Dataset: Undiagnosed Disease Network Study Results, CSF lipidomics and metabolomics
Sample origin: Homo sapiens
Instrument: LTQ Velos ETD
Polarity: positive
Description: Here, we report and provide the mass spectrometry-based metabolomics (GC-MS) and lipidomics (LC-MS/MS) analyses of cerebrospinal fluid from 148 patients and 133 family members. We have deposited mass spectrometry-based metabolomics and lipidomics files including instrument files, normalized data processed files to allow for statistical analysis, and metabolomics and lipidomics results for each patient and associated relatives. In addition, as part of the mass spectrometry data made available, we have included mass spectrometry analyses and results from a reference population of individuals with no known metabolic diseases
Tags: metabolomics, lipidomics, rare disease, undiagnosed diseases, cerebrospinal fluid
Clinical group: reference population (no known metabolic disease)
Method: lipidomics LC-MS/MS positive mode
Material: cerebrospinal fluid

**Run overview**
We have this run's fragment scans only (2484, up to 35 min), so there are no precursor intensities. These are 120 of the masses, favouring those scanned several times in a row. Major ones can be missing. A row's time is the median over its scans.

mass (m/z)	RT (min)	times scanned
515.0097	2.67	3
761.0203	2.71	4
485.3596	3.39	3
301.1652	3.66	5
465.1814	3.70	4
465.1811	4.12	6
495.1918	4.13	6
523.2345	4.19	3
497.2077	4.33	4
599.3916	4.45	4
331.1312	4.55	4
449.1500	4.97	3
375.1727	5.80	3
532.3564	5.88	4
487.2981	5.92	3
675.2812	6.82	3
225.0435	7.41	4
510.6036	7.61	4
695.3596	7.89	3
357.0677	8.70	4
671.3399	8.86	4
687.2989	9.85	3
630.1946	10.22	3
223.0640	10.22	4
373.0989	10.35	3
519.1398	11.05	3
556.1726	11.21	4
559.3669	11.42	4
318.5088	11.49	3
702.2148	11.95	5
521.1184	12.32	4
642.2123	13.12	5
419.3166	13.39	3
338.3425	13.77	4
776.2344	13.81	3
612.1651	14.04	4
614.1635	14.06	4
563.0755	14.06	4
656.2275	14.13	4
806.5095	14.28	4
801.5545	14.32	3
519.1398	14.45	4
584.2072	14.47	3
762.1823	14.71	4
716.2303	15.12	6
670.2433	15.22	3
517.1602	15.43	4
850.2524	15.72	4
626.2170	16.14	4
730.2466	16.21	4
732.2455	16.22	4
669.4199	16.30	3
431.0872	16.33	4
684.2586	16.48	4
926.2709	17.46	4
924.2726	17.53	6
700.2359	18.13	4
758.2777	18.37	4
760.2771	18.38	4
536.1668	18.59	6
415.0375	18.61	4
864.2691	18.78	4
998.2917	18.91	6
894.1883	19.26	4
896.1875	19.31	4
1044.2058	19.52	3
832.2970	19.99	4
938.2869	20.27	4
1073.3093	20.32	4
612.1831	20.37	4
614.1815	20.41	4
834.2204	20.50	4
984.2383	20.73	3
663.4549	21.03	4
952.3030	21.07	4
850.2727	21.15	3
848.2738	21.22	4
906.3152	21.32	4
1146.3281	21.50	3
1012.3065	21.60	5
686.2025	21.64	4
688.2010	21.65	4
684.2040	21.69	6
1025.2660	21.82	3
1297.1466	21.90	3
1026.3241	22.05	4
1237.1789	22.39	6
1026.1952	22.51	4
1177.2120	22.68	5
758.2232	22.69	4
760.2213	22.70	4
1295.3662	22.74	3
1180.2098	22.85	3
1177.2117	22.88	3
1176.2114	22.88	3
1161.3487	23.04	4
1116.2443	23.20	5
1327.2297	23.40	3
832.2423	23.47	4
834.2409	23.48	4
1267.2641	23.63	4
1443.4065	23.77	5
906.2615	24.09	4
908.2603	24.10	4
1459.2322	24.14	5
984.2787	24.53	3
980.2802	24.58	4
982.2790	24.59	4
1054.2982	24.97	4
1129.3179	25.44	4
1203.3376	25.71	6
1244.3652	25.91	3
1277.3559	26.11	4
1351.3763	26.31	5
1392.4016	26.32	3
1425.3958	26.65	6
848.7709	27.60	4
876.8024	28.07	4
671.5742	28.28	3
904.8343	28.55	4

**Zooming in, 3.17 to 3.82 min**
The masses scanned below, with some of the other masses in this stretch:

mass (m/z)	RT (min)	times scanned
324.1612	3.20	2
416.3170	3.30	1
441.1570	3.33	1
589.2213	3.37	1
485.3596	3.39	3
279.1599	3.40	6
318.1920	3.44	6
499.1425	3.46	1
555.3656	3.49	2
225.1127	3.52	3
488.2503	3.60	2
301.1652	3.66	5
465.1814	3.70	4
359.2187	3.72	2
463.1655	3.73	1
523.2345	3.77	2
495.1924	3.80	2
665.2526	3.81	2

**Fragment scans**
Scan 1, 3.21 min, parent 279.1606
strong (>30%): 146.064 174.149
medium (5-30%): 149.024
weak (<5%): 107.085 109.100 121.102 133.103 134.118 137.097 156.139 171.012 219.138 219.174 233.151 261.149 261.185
Ion formula probably C16H23O4+. A better scan would help confirm this. Some main peaks are unassigned, so the spectrum may be mixed.

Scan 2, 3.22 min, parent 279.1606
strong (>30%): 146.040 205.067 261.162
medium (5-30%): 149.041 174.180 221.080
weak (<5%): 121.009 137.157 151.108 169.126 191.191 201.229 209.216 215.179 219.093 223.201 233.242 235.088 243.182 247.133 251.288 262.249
Composition C16H23O4+; not identified further. A better scan would help confirm this. Some main peaks are unassigned, so the spectrum may be mixed.

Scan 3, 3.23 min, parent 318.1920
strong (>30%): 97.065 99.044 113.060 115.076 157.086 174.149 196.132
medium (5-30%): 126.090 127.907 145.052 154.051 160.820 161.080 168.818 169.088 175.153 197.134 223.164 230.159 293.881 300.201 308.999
Composition C15H28NO6+; not identified further. A better scan would help confirm this.
Peak formulas, by exact mass: 174.149 = C9H20NO2+ (C6H8O4 lost); 169.088 = C12H11N+•; 157.086 = C8H13O3+ (C7H15NO3 lost); 154.051 = C7H8NO3+; 115.076 = C6H11O2+; 113.060 = C6H9O2+; 99.044 = C5H7O2+; 97.065 = C6H9O+

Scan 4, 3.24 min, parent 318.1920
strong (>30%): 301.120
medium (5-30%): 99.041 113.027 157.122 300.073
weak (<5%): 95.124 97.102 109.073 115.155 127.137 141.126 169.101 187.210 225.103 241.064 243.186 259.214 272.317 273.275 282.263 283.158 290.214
Composition C15H28NO6+; not identified further. A better scan would help confirm this. Some main peaks are unassigned, so the spectrum may be mixed.

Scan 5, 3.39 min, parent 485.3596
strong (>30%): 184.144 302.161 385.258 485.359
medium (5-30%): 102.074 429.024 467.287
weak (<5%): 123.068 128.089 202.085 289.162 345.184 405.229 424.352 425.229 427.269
Composition C26H49N2O6+; not identified further. A better scan would help confirm this.

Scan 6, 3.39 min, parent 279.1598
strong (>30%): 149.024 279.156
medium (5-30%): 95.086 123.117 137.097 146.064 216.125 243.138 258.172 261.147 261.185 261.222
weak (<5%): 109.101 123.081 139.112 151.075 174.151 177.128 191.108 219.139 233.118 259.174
Ion C16H23O4+, likely [M+H]+ of C16H22O4; structure open. Likely class: Benzene and substituted derivatives.
Peak formulas, by exact mass: 243.138 = C16H19O2+ (2 H2O lost); 233.118 = C14H17O3+ (C2H6O lost); 219.139 = C14H19O2+ (C2H4O2 lost); 191.108 = C12H15O2+ (C4H8O2 lost); 177.128 = C12H17O+ (C4H6O3 lost); 149.024 = C8H5O3+ (C8H18O lost); 139.112 = C9H15O+ (C7H8O3 lost); 137.097 = C9H13O+ (C7H10O3 lost); 123.117 = C9H15+ (C7H8O4 lost); 123.081 = C8H11O+ (C8H12O3 lost); 109.101 = C8H13+ (C8H10O4 lost); 95.086 = C7H11+ (C9H12O4 lost)

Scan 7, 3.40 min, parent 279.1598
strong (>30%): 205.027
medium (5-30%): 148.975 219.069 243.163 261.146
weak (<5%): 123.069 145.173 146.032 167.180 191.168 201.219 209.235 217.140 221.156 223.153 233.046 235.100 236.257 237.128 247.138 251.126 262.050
Composition C16H23O4+; not identified further. A better scan would help confirm this. Some main peaks are unassigned, so the spectrum may be mixed.

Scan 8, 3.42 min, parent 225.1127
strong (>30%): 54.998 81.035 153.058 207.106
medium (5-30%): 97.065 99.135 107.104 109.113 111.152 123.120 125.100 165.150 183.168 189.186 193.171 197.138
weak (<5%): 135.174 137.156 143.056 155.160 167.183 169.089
Composition C12H17O4+; not identified further. A better scan would help confirm this. Some main peaks are unassigned, so the spectrum may be mixed.

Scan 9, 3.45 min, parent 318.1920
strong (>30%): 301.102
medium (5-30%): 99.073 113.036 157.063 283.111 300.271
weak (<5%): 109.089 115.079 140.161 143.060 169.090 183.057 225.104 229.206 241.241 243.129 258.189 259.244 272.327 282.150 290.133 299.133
Composition C15H28NO6+; not identified further. A better scan would help confirm this. Some main peaks are unassigned, so the spectrum may be mixed.

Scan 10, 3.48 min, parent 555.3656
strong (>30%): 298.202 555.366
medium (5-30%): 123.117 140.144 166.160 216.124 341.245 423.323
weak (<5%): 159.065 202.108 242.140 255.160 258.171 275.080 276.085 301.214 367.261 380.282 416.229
Ion C29H51N2O8+, likely [M+H]+ of C29H50N2O8; structure open. A better scan would help confirm this.
Peak formulas, by exact mass: 555.366 = C29H51N2O8+ precursor; 423.323 = C24H43N2O4+ (C5H8O4 lost); 416.229 = C20H34NO8+ (C9H17N lost); 341.245 = C18H33N2O4+; 298.202 = C16H28NO4+; 216.124 = C10H18NO4+; 166.160 = C11H20N+; 140.144 = C9H18N+; 123.117 = C9H15+

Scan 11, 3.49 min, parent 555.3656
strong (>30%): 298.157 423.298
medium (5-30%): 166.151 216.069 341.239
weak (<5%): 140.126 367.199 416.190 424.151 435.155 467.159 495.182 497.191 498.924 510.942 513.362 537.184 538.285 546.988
Ion C29H51N2O8+, likely [M+H]+ of C29H50N2O8; structure open. A better scan would help confirm this.
Peak formulas, by exact mass: 423.298 = C24H41NO5+•; 298.157 = C19H22O3+•; 216.069 = C15H8N2+•

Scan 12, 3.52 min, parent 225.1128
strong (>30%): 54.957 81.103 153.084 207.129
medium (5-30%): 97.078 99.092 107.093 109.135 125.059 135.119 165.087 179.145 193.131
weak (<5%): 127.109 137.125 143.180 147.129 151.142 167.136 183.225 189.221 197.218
Composition C12H17O4+; not identified further. A better scan would help confirm this. Some main peaks are unassigned, so the spectrum may be mixed.

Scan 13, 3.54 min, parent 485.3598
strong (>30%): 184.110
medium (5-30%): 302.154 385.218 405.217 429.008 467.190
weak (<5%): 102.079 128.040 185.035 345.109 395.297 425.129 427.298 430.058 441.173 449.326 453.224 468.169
Ion formula probably C26H49N2O6+. A better scan would help confirm this.

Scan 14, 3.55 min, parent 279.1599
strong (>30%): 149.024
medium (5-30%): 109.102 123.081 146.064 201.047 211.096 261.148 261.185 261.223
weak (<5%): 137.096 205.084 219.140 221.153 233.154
Tentatively Dibutyl phthalate, CCCCOC(=O)c1ccccc1C(=O)OCCCC or a related isomer (C16H22O4, [M+H]+). A better scan would help confirm this.
Candidates for C16H22O4 [M+H]+, with the chance of each: Dibutyl phthalate, CCCCOC(=O)c1ccccc1C(=O)OCCCC (0.20); Butyl isobutyl phthalate, CCCCOC(=O)c1ccccc1C(=O)OCC(C)C (0.11); Diisobutyl phthalate, CC(C)COC(=O)c1ccccc1C(=O)OCC(C)C (0.04); Octyl hydrogen phthalate, CCCCCCCCOC(=O)c1ccccc1C(=O)O (0.04); none of these (0.61)
Peak formulas, by exact mass: 233.154 = C15H21O2+ (CH2O2 lost); 221.153 = C14H21O2+ (C2H2O2 lost); 211.096 = C11H15O4+ (C5H8 lost); 149.024 = C8H5O3+ (C8H18O lost); 137.096 = C9H13O+ (C7H10O3 lost); 123.081 = C8H11O+ (C8H12O3 lost); 109.102 = C8H13+ (C8H10O4 lost)

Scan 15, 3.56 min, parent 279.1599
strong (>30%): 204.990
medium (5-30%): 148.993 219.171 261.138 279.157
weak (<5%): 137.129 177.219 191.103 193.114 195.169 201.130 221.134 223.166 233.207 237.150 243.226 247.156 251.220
Composition C16H23O4+; not identified further. A better scan would help confirm this. Some main peaks are unassigned, so the spectrum may be mixed.

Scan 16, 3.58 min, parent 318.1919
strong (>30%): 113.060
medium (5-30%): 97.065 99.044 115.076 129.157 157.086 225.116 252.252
Ion formula probably C15H28NO6+.
Peak formulas, by exact mass: 157.086 = C8H13O3+ (C7H15NO3 lost); 115.076 = C6H11O2+; 113.060 = C6H9O2+; 99.044 = C5H7O2+; 97.065 = C6H9O+

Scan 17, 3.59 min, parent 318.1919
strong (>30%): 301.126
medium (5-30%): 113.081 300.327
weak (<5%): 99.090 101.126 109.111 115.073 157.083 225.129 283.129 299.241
Ion formula probably C15H28NO6+. A better scan would help confirm this. Some main peaks are unassigned, so the spectrum may be mixed.

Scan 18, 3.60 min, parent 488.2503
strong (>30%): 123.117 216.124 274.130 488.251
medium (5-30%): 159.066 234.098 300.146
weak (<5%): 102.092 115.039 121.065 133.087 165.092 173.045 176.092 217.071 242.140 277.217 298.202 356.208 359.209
Ion formula probably C23H38NO10+.
Peak formulas, by exact mass: 488.251 = C23H38NO10+ precursor; 300.146 = C14H22NO6+ (C9H16O4 lost); 274.130 = C12H20NO6+; 242.140 = C12H20NO4+; 234.098 = C9H16NO6+; 217.071 = C9H13O6+; 216.124 = C10H18NO4+; 176.092 = C7H14NO4+; 159.066 = C7H11O4+; 123.117 = C9H15+

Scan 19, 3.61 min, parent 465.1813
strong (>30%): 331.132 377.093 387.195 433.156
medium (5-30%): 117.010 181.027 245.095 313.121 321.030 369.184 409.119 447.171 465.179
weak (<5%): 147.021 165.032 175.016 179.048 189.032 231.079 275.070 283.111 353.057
Neutral losses: CH4O to 433.156, C4H8 to 409.119. Ranked ion formulas (unconfirmed): C20H35O8P2+, score 0.56. The first would be C20H34O8P2 as [M+H]+. If C20H35O8P2+: assigned product ions: 447.171 C20H33O7P2+, 433.156 C19H31O7P2+, 409.119 C16H27O8P2+, 377.093 C15H23O7P2+, 369.184 C19H30O5P+, 321.030 C11H15O7P2+, 313.121 C15H22O5P+, 245.095 C11H18O4P+, 181.027 C5H10O5P+, 165.032 C5H10O4P+. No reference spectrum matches.

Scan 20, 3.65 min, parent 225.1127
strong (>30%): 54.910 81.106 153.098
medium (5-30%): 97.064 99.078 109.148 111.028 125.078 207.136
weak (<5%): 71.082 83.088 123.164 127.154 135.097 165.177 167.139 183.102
Ion formula probably C12H17O4+. A better scan would help confirm this. Some main peaks are unassigned, so the spectrum may be mixed.

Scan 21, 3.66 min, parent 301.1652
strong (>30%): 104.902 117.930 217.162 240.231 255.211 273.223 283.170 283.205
Ion formula probably C15H25O6+. This ion alone may not settle the call.

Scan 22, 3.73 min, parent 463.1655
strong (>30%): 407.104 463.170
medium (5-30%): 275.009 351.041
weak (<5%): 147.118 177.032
Neutral losses: C4H8 to 407.104. Ranked ion formulas (unconfirmed): C21H27N4O6S+, score 0.33; C29H23N2O4+, score 0.22. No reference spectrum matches.

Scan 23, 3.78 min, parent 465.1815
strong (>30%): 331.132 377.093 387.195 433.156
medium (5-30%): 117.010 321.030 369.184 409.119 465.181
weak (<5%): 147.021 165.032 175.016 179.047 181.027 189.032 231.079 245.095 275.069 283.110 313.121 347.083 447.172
Neutral losses: CH4O to 433.156, C4H8 to 409.119. Ranked ion formulas (unconfirmed): C20H35O8P2+, score 0.55. The first would be C20H34O8P2 as [M+H]+. If C20H35O8P2+: fragments: 447.172 C20H33O7P2+, 433.156 C19H31O7P2+, 409.119 C16H27O8P2+, 377.093 C15H23O7P2+, 369.184 C19H30O5P+, 321.030 C11H15O7P2+, 313.121 C15H22O5P+, 245.095 C11H18O4P+, 181.027 C5H10O5P+. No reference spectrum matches.

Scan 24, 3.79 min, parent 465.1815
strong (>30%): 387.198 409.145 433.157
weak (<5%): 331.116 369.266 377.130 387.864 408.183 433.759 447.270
Neutral losses: CH4O to 433.157. Ranked ion formulas (unconfirmed): C29H25N2O4+, score 0.35. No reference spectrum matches.

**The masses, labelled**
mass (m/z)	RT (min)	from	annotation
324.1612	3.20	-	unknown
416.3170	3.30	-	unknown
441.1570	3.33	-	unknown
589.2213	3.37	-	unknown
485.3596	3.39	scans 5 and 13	probably C26H49N2O6+
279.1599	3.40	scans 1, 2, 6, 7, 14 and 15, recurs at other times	tentatively Dibutyl phthalate or an isomer, C16H22O4 [M+H]+, usually a lab contaminant (perhaps background, or a peak's tail)
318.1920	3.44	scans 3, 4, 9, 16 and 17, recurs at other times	probably C15H28NO6+ (perhaps background, or a peak's tail)
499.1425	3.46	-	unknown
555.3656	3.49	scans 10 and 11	probably C29H50N2O8 [M+H]+
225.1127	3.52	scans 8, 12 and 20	probably C12H17O4+ (the spectrum may be mixed)
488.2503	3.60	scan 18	tentatively C23H38NO10+
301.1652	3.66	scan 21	tentatively C15H25O6+
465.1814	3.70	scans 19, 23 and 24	unknown
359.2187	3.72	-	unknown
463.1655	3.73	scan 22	unknown
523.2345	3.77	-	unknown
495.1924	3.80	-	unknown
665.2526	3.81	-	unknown